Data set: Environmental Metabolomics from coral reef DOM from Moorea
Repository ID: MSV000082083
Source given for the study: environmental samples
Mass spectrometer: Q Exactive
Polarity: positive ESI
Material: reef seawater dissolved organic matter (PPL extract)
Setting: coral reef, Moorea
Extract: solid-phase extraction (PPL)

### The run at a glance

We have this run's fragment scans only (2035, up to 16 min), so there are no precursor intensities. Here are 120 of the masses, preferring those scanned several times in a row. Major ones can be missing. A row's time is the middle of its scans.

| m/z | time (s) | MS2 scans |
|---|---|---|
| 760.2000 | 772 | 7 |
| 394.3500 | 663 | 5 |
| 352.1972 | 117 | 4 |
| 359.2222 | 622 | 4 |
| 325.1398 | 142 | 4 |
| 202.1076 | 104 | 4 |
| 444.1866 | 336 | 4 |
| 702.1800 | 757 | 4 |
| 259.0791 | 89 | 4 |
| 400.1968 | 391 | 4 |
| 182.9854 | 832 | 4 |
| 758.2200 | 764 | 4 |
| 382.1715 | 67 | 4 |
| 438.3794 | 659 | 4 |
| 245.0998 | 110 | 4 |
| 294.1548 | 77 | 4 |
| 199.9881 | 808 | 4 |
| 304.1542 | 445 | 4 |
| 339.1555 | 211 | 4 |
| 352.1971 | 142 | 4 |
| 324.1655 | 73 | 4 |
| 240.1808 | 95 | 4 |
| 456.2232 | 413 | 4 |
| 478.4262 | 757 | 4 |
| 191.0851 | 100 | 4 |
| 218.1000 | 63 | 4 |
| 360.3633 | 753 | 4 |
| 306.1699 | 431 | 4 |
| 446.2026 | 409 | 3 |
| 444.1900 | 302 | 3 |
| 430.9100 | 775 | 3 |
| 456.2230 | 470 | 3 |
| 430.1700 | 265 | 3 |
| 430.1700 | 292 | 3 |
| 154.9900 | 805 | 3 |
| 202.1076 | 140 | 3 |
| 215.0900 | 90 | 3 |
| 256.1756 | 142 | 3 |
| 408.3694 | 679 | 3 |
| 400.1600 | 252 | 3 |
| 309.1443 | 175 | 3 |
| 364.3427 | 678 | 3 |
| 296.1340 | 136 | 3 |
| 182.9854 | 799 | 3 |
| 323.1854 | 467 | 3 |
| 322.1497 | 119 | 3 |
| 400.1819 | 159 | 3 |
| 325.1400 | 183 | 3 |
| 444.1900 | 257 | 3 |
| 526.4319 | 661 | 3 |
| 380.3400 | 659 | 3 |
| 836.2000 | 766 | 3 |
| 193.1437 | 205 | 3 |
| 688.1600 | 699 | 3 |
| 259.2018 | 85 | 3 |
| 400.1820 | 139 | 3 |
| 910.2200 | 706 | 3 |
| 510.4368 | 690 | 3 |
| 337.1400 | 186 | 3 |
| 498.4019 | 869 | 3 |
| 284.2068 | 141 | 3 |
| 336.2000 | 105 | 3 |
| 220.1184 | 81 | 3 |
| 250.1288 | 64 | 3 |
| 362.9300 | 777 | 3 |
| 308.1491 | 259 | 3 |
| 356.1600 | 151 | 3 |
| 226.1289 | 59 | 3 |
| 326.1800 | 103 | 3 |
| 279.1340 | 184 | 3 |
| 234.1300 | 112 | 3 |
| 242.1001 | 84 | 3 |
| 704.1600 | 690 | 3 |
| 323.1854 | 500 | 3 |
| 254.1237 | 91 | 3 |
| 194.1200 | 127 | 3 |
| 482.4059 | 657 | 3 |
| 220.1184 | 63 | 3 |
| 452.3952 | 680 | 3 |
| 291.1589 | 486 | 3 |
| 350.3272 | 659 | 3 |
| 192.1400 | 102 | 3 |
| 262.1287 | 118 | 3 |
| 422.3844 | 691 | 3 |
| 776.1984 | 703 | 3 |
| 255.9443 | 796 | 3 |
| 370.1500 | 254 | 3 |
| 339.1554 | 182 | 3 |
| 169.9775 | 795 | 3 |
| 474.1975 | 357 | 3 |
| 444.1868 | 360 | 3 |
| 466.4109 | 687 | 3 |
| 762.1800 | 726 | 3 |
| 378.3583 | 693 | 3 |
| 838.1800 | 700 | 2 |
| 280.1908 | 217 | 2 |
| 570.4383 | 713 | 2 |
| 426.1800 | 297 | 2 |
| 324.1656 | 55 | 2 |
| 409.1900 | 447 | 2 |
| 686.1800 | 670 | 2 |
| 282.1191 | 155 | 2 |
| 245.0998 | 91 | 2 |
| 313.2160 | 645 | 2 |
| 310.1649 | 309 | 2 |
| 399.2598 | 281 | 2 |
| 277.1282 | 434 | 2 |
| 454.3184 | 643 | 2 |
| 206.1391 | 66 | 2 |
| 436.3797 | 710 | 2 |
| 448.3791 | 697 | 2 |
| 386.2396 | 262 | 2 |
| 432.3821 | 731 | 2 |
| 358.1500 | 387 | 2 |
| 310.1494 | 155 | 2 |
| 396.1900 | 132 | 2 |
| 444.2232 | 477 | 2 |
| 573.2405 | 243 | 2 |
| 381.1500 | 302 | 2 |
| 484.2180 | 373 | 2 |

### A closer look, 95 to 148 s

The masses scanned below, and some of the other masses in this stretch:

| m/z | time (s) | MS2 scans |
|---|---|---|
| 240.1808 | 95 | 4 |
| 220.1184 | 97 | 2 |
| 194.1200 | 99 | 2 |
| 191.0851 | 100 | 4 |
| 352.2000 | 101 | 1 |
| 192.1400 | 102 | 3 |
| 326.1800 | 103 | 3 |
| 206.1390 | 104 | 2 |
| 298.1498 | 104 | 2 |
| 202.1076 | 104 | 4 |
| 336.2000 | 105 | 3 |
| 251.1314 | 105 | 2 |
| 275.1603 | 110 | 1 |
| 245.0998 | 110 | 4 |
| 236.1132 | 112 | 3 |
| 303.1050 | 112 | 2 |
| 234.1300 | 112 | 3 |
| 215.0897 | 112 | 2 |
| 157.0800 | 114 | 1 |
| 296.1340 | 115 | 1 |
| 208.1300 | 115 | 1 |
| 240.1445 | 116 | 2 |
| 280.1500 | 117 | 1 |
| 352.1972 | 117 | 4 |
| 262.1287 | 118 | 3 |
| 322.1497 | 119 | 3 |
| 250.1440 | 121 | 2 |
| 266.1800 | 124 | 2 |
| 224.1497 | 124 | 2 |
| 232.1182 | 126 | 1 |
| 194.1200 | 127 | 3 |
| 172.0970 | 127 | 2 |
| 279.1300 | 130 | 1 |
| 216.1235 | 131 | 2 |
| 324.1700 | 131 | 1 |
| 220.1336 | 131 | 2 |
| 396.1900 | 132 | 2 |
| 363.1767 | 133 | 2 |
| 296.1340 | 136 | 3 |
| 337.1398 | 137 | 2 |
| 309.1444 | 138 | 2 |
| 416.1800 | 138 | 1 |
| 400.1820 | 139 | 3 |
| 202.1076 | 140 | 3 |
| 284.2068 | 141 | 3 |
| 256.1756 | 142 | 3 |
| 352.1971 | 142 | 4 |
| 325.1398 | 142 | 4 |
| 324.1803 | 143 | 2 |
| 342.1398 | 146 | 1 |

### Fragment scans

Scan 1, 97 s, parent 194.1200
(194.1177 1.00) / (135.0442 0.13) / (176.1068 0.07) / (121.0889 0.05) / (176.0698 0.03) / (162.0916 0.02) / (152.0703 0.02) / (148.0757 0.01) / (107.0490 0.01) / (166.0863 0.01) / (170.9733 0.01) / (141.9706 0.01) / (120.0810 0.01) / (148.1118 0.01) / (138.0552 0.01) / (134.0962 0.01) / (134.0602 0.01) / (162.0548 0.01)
Likely formula C11H15NO2 ([M+H]+, ion C11H16NO2+). Confidence 0.84.
Peaks:
107.0490 C7H7O+
120.0810 C8H10N+
121.0889 C8H11N+•
134.0602 C8H8NO+
134.0962 C9H12N+
135.0442 C8H7O2+
138.0552 C7H8NO2+
148.0757 C9H10NO+
148.1118 C10H14N+
152.0703 C8H10NO2+
162.0916 C10H12NO+
166.0863 C9H12NO2+
176.1068 C11H14NO+
194.1177 C11H16NO2+ (precursor)

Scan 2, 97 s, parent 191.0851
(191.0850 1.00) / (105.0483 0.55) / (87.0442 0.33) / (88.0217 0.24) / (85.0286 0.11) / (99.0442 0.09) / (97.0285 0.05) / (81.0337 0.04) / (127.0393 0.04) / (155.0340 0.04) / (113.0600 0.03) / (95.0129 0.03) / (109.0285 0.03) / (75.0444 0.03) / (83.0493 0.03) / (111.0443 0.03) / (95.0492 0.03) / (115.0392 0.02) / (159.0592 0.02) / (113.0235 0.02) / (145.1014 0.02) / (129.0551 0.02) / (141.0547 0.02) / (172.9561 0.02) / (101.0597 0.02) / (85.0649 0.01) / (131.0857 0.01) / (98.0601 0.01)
Likely formula C7H14N2O2S ([M+H]+, ion C7H15N2O2S+). Confidence 0.81.
Peaks:
75.0444 C3H7O2+
81.0337 C5H5O+
83.0493 C5H7O+
85.0286 C4H5O2+
87.0442 C4H7O2+
88.0217 C3H6NS+
95.0129 C5H3O2+
95.0492 C6H7O+
97.0285 C5H5O2+
99.0442 C5H7O2+
105.0483 C3H9N2S+
111.0443 C6H7O2+
113.0600 C6H9O2+
159.0592 C6H11N2OS+
191.0850 C7H15N2O2S+ (precursor)

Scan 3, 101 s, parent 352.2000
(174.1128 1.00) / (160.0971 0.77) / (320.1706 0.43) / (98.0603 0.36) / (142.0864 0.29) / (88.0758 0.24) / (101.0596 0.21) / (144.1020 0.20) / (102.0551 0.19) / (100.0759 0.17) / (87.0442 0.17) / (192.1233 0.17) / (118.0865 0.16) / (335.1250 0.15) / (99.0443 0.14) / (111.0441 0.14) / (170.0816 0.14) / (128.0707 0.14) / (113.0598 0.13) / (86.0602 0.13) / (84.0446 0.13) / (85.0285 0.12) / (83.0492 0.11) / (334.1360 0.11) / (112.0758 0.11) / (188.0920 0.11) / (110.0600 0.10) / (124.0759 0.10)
Low-mass fragments fit 174.1128 C8H16NO3+, 160.0971 C7H14NO3+, 144.1020 C7H14NO2+, 142.0864 C7H12NO2+, 128.0707 C6H10NO2+, 124.0759 C7H10NO+, 118.0865 C5H12NO2+, 113.0598 C6H9O2+, 112.0758 C6H10NO+, 111.0441 C6H7O2+, 110.0600 C6H8NO+, 102.0551 C4H8NO2+, 101.0596 C5H9O2+, 100.0759 C5H10NO+, 99.0443 C5H7O2+, 98.0603 C5H8NO+, 88.0758 C4H10NO+, 87.0442 C4H7O2+, 86.0602 C4H8NO+, 85.0285 C4H5O2+, 84.0446 C4H6NO+, 83.0492 C5H7O+.

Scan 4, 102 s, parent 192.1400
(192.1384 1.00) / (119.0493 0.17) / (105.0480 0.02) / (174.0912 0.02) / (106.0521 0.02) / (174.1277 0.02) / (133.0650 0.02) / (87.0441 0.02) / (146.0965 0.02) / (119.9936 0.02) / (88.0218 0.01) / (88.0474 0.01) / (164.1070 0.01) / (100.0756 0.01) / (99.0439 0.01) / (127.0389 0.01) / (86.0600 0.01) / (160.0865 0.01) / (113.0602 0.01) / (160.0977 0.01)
Low-mass fragments fit 174.1277 C12H16N+, 164.1070 C10H14NO+, 146.0965 C10H12N+, 100.0756 C5H10NO+.

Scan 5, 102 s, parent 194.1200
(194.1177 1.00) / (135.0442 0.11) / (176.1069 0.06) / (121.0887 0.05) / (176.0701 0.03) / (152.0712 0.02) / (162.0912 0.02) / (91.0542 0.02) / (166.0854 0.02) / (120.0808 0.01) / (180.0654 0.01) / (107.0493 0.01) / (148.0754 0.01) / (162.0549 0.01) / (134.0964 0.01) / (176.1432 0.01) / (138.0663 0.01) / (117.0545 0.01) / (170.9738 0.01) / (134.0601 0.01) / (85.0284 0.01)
Likely formula C11H15NO2 ([M+H]+, ion C11H16NO2+). Confidence 0.82.
Peaks:
85.0284 C4H5O2+
91.0542 C7H7+
107.0493 C7H7O+
120.0808 C8H10N+
121.0887 C8H11N+•
134.0601 C8H8NO+
134.0964 C9H12N+
135.0442 C8H7O2+
148.0754 C9H10NO+
152.0712 C8H10NO2+
162.0912 C10H12NO+
176.1069 C11H14NO+
194.1177 C11H16NO2+ (precursor)

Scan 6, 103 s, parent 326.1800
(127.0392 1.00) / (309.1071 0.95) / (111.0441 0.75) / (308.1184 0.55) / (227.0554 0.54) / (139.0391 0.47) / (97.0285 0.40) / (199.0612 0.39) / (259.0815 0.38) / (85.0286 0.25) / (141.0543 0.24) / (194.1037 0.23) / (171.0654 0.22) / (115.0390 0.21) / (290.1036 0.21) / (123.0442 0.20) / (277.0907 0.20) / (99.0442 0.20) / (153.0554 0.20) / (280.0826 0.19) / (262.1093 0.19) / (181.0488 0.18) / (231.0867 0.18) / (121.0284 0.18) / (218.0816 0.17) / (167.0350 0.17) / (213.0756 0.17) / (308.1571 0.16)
Low-mass fragments fit 141.0543 C7H9O3+, 139.0391 C7H7O3+, 127.0392 C6H7O3+, 123.0442 C7H7O2+, 115.0390 C5H7O3+, 111.0441 C6H7O2+, 99.0442 C5H7O2+, 97.0285 C5H5O2+, 85.0286 C4H5O2+.

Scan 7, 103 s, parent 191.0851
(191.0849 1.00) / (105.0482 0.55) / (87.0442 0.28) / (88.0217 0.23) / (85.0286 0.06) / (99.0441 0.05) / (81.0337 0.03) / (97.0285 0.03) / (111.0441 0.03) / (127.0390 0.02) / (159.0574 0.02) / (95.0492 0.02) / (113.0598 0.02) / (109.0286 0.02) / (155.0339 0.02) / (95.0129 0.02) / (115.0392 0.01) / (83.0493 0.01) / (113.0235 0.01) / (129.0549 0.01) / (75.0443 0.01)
Likely formula C7H14N2O2S ([M+H]+, ion C7H15N2O2S+). Confidence 0.83.
Peaks:
81.0337 C5H5O+
85.0286 C4H5O2+
87.0442 C4H7O2+
88.0217 C3H6NS+
97.0285 C5H5O2+
99.0441 C5H7O2+
105.0482 C3H9N2S+
111.0441 C6H7O2+
191.0849 C7H15N2O2S+ (precursor)

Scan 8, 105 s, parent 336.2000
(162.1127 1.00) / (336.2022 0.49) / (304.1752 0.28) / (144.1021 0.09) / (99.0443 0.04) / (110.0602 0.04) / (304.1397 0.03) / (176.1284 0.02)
Low-mass fragments fit 162.1127 C7H16NO3+, 144.1021 C7H14NO2+.

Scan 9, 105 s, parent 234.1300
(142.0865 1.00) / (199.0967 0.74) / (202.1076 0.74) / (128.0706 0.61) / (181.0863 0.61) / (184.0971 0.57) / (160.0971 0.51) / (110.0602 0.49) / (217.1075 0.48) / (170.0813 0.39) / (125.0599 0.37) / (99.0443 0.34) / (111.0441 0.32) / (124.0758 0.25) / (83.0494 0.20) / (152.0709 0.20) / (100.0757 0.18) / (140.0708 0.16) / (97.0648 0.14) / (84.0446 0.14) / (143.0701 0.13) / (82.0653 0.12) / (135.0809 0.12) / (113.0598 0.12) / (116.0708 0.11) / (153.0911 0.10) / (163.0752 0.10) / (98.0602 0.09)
Low-mass fragments fit 82.0653 C5H8N+.

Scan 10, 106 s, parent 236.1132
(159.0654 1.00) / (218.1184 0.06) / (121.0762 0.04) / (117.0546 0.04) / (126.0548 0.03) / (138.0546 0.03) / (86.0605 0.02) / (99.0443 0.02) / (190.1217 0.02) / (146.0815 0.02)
Likely triacetin, CC(=O)OCC(COC(C)=O)OC(C)=O (C9H14O6, [M+NH4]+). Confidence 0.81.
Possible structures for C9H14O6 [M+NH4]+ (probability):
triacetin, CC(=O)OCC(COC(C)=O)OC(C)=O (0.81)
1,1-diacetyloxypropan-2-yl acetate, CC(=O)OC(C)C(OC(C)=O)OC(C)=O (0.04)
not listed (0.15)
Peaks:
159.0654 C7H11O4+

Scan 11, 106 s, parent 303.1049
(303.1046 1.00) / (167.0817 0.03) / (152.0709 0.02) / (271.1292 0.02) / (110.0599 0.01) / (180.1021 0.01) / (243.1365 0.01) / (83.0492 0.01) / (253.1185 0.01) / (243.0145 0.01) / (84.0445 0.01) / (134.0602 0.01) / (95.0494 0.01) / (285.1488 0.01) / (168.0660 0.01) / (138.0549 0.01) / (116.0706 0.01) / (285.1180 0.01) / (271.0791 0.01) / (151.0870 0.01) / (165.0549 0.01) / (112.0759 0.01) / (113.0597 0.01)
The ion is C11H20NaO8+. Another ion of the same compound would help confirm this.

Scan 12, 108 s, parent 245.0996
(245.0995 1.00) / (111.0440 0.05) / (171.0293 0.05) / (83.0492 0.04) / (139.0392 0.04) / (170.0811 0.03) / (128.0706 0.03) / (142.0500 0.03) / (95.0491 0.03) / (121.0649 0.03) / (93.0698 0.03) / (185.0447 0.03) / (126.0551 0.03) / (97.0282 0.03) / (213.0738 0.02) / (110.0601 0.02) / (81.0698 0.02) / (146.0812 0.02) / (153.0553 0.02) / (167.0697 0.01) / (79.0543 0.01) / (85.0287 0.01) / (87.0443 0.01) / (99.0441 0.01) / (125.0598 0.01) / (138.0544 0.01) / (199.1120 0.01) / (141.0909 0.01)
Likely formula C9H18O6 ([M+Na]+, ion C9H18NaO6+). A better scan would help confirm this. Confidence 0.81.
Peaks:
79.0543 C6H7+
81.0698 C6H9+
83.0492 C5H7O+
85.0287 C4H5O2+
87.0443 C4H7O2+
93.0698 C7H9+
95.0491 C6H7O+
97.0282 C5H5O2+
99.0441 C5H7O2+
111.0440 C6H7O2+
121.0649 C8H9O+
125.0598 C7H9O2+
139.0392 C7H7O3+
141.0909 C8H13O2+
153.0553 C8H9O3+
167.0697 C9H11O3+
213.0738 C8H14NaO5+
245.0995 C9H18NaO6+ (precursor)

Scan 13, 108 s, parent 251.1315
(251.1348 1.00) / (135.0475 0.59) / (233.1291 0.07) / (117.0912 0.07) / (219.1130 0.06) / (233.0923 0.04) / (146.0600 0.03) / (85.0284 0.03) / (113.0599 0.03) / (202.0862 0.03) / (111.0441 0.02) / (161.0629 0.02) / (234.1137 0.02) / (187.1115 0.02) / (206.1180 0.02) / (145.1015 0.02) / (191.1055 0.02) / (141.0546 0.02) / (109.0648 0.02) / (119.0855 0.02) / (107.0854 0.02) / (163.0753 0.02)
Low-mass fragments fit 117.0912 C6H13O2+. Tentative formulas, best first: C11H23O4S+ 0.12.

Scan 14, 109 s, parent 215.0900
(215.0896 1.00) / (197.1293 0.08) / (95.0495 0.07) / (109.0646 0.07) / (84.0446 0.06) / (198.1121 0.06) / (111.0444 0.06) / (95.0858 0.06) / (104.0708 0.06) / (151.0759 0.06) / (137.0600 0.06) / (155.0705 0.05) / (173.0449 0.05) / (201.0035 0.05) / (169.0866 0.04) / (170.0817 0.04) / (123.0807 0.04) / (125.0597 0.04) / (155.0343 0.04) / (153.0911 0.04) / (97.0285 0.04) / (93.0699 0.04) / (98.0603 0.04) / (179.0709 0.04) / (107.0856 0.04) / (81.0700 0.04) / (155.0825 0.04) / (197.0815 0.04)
Ion formula probably C8H16NaO5+. A better scan would help confirm this.

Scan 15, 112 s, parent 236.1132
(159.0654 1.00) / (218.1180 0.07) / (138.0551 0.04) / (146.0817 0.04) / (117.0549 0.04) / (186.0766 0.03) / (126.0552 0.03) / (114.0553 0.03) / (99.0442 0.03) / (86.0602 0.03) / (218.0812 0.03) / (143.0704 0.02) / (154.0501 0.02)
Likely triacetin, CC(=O)OCC(COC(C)=O)OC(C)=O (C9H14O6, [M+NH4]+). Confidence 0.79.
Possible structures for C9H14O6 [M+NH4]+ (probability):
triacetin, CC(=O)OCC(COC(C)=O)OC(C)=O (0.79)
1,1-diacetyloxypropan-2-yl acetate, CC(=O)OC(C)C(OC(C)=O)OC(C)=O (0.04)
not listed (0.17)
Peaks:
159.0654 C7H11O4+

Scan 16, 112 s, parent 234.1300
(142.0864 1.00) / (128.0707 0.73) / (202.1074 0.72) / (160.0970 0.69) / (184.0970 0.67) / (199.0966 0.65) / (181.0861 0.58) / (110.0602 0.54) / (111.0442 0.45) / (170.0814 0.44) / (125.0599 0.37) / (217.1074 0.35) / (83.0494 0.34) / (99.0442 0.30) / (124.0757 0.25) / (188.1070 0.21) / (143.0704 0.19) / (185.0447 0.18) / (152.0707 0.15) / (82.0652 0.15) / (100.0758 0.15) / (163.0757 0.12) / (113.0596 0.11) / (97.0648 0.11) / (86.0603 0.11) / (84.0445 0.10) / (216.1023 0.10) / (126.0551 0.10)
Low-mass fragments fit 82.0652 C5H8N+.

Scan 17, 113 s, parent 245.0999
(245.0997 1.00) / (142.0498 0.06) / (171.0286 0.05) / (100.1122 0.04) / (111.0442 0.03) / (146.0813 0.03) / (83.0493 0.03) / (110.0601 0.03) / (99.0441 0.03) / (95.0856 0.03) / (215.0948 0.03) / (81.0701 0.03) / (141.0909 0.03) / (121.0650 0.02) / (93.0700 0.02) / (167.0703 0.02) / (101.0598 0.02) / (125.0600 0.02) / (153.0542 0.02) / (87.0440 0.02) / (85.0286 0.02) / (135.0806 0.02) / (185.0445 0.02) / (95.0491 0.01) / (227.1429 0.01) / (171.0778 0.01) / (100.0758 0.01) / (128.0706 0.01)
Ion formula probably C9H18NaO6+. A better scan would help confirm this. Confidence 0.88.
Peaks:
81.0701 C6H9+
83.0493 C5H7O+
85.0286 C4H5O2+
87.0440 C4H7O2+
93.0700 C7H9+
95.0491 C6H7O+
95.0856 C7H11+
99.0441 C5H7O2+
101.0598 C5H9O2+
111.0442 C6H7O2+
121.0650 C8H9O+
125.0600 C7H9O2+
141.0909 C8H13O2+
153.0542 C8H9O3+
167.0703 C9H11O3+
245.0997 C9H18NaO6+ (precursor)

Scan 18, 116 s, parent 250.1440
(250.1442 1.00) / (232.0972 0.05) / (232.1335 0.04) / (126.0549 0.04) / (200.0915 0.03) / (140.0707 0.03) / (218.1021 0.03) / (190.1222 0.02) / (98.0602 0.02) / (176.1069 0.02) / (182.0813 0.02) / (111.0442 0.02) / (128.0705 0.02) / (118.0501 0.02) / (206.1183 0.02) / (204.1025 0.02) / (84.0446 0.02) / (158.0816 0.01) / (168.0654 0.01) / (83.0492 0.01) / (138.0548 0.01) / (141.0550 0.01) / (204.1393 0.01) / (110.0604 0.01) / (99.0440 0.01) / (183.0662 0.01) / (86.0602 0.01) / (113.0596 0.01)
The ion is C14H20NO3+. Confidence 1.00.
Peaks:
83.0492 C5H7O+
84.0446 C4H6NO+
86.0602 C4H8NO+
98.0602 C5H8NO+
99.0440 C5H7O2+
110.0604 C6H8NO+
111.0442 C6H7O2+
113.0596 C6H9O2+
118.0501 C4H8NO3+
126.0549 C6H8NO2+
128.0705 C6H10NO2+
138.0548 C7H8NO2+
140.0707 C7H10NO2+
141.0550 C7H9O3+
158.0816 C7H12NO3+
168.0654 C8H10NO3+
176.1069 C11H14NO+
182.0813 C9H12NO3+
190.1222 C12H16NO+
204.1025 C12H14NO2+
204.1393 C13H18NO+
206.1183 C12H16NO2+
232.1335 C14H18NO2+
250.1442 C14H20NO3+ (precursor)

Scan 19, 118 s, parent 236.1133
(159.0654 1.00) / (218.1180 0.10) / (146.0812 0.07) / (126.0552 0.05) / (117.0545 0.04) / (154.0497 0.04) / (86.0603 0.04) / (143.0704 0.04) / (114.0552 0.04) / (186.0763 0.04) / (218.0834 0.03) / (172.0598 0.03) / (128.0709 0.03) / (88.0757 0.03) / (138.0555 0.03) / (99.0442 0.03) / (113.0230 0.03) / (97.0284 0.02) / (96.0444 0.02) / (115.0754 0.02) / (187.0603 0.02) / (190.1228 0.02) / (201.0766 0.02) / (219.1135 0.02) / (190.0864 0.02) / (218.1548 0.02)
Likely triacetin, CC(=O)OCC(COC(C)=O)OC(C)=O (C9H14O6, [M+NH4]+). Confidence 0.78.
Possible structures for C9H14O6 [M+NH4]+ (probability):
triacetin, CC(=O)OCC(COC(C)=O)OC(C)=O (0.78)
1,1-diacetyloxypropan-2-yl acetate, CC(=O)OC(C)C(OC(C)=O)OC(C)=O (0.04)
not listed (0.18)
Peaks:
117.0545 C5H9O3+
143.0704 C7H11O3+
154.0497 C7H8NO3+
159.0654 C7H11O4+

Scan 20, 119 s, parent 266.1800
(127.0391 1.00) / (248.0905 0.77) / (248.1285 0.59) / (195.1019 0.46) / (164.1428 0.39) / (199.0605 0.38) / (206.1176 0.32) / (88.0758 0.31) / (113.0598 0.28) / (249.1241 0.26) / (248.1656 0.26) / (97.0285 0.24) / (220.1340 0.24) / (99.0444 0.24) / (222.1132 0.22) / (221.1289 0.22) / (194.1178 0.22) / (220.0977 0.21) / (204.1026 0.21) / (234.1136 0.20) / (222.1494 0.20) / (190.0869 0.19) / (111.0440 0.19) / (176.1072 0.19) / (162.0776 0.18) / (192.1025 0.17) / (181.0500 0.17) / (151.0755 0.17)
Low-mass fragments fit 88.0758 C4H10NO+.

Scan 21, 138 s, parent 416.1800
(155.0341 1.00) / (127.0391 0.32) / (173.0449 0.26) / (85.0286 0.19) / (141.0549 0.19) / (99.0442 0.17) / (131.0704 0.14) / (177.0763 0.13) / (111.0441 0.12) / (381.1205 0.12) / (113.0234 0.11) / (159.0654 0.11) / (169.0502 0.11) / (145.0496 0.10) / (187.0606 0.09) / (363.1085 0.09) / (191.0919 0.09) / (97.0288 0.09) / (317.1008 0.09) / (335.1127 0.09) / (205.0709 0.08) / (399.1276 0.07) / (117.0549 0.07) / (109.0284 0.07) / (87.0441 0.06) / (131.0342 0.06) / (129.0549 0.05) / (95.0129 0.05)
Low-mass fragments fit 173.0449 C7H9O5+, 159.0654 C7H11O4+, 155.0341 C7H7O4+, 145.0496 C6H9O4+, 141.0549 C7H9O3+, 131.0704 C6H11O3+, 131.0342 C5H7O4+, 129.0549 C6H9O3+, 127.0391 C6H7O3+, 117.0549 C5H9O3+, 113.0234 C5H5O3+, 111.0441 C6H7O2+, 109.0284 C6H5O2+, 99.0442 C5H7O2+, 97.0288 C5H5O2+, 95.0129 C5H3O2+, 87.0441 C4H7O2+, 85.0286 C4H5O2+. Tentative formulas, best first: C19H27N3NaO6+ 0.12.

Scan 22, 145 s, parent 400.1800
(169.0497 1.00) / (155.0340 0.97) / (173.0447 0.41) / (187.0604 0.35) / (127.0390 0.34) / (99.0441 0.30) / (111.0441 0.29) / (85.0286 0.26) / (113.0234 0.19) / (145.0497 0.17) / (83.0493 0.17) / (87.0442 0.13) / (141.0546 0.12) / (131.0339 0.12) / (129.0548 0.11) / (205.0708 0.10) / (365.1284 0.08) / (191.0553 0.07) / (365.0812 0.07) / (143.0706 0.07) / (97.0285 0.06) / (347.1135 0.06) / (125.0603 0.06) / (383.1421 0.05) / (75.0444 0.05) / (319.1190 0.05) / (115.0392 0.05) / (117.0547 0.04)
Likely formula C15H26O11 ([M+NH4]+, ion C15H30NO11+). Confidence 0.99.
Peaks:
75.0444 C3H7O2+
83.0493 C5H7O+
85.0286 C4H5O2+
87.0442 C4H7O2+
97.0285 C5H5O2+
99.0441 C5H7O2+
111.0441 C6H7O2+
113.0234 C5H5O3+
115.0392 C5H7O3+
117.0547 C5H9O3+
125.0603 C7H9O2+
127.0390 C6H7O3+
129.0548 C6H9O3+
131.0339 C5H7O4+
141.0546 C7H9O3+
143.0706 C7H11O3+
145.0497 C6H9O4+
155.0340 C7H7O4+
169.0497 C8H9O4+
173.0447 C7H9O5+
187.0604 C8H11O5+
191.0553 C7H11O6+
205.0708 C8H13O6+

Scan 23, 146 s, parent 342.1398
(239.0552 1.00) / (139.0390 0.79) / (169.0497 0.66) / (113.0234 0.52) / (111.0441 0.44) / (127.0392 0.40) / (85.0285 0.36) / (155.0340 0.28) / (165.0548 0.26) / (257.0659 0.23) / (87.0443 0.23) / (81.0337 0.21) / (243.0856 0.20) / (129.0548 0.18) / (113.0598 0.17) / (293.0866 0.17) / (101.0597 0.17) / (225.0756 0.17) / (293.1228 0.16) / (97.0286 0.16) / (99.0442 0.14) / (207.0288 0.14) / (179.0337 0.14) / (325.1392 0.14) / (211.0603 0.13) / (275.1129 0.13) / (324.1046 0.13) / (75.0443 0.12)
Likely formula C12H20O10 ([M+NH4]+, ion C12H24NO10+). Confidence 0.90.
Peaks:
75.0443 C3H7O2+
81.0337 C5H5O+
85.0285 C4H5O2+
87.0443 C4H7O2+
97.0286 C5H5O2+
99.0442 C5H7O2+
101.0597 C5H9O2+
111.0441 C6H7O2+
113.0234 C5H5O3+
113.0598 C6H9O2+
127.0392 C6H7O3+
129.0548 C6H9O3+
139.0390 C7H7O3+
155.0340 C7H7O4+
165.0548 C9H9O3+
169.0497 C8H9O4+
179.0337 C9H7O4+
211.0603 C10H11O5+
225.0756 C11H13O5+
239.0552 C11H11O6+
243.0856 C11H15O6+
257.0659 C11H13O7+
293.0866 C11H17O9+

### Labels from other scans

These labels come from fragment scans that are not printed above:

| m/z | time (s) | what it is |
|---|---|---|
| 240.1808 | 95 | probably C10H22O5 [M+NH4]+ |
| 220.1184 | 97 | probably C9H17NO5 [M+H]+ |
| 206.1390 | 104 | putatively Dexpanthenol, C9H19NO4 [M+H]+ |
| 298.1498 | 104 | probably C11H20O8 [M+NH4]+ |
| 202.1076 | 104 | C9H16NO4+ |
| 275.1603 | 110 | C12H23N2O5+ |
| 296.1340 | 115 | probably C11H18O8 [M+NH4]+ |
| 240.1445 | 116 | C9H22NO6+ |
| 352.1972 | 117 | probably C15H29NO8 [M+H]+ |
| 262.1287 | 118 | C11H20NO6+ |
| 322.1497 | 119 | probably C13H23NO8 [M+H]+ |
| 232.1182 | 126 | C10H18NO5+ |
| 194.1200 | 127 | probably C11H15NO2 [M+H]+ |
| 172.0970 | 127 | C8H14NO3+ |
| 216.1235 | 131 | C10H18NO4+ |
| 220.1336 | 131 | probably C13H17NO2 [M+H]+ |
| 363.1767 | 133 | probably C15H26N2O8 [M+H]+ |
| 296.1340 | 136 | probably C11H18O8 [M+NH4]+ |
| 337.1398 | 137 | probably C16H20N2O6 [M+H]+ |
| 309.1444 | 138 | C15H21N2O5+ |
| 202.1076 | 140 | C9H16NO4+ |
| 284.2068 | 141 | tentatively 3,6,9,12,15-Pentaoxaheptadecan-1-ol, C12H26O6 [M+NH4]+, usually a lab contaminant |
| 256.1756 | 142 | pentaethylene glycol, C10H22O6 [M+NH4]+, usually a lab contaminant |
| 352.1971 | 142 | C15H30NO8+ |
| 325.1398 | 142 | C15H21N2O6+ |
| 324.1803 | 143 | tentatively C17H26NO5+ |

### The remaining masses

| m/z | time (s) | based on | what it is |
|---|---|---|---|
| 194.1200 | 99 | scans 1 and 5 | probably C11H15NO2 [M+H]+ |
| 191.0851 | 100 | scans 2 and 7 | probably C7H14N2O2S [M+H]+ |
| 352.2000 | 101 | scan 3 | not assigned |
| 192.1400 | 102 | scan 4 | not assigned |
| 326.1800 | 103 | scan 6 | not assigned |
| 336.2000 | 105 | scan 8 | not assigned |
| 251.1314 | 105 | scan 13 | not assigned |
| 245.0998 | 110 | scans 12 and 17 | probably C9H18O6 [M+Na]+ |
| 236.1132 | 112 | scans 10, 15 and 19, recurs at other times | likely triacetin, C9H14O6 [M+NH4]+ (perhaps background, or a peak's tail) |
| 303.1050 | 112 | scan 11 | probably C11H20NaO8+ |
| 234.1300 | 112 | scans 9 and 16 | not assigned |
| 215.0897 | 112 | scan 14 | tentatively C8H16NaO5+ |
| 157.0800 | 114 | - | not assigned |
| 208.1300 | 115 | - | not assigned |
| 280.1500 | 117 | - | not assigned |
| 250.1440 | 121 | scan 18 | C14H20NO3+ |
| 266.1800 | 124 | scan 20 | not assigned |
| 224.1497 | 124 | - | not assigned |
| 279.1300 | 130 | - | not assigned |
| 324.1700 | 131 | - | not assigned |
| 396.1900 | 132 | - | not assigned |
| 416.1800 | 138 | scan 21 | not assigned |
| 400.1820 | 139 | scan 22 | probably C15H26O11 [M+NH4]+ |
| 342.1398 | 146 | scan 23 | probably C12H20O10 [M+NH4]+ |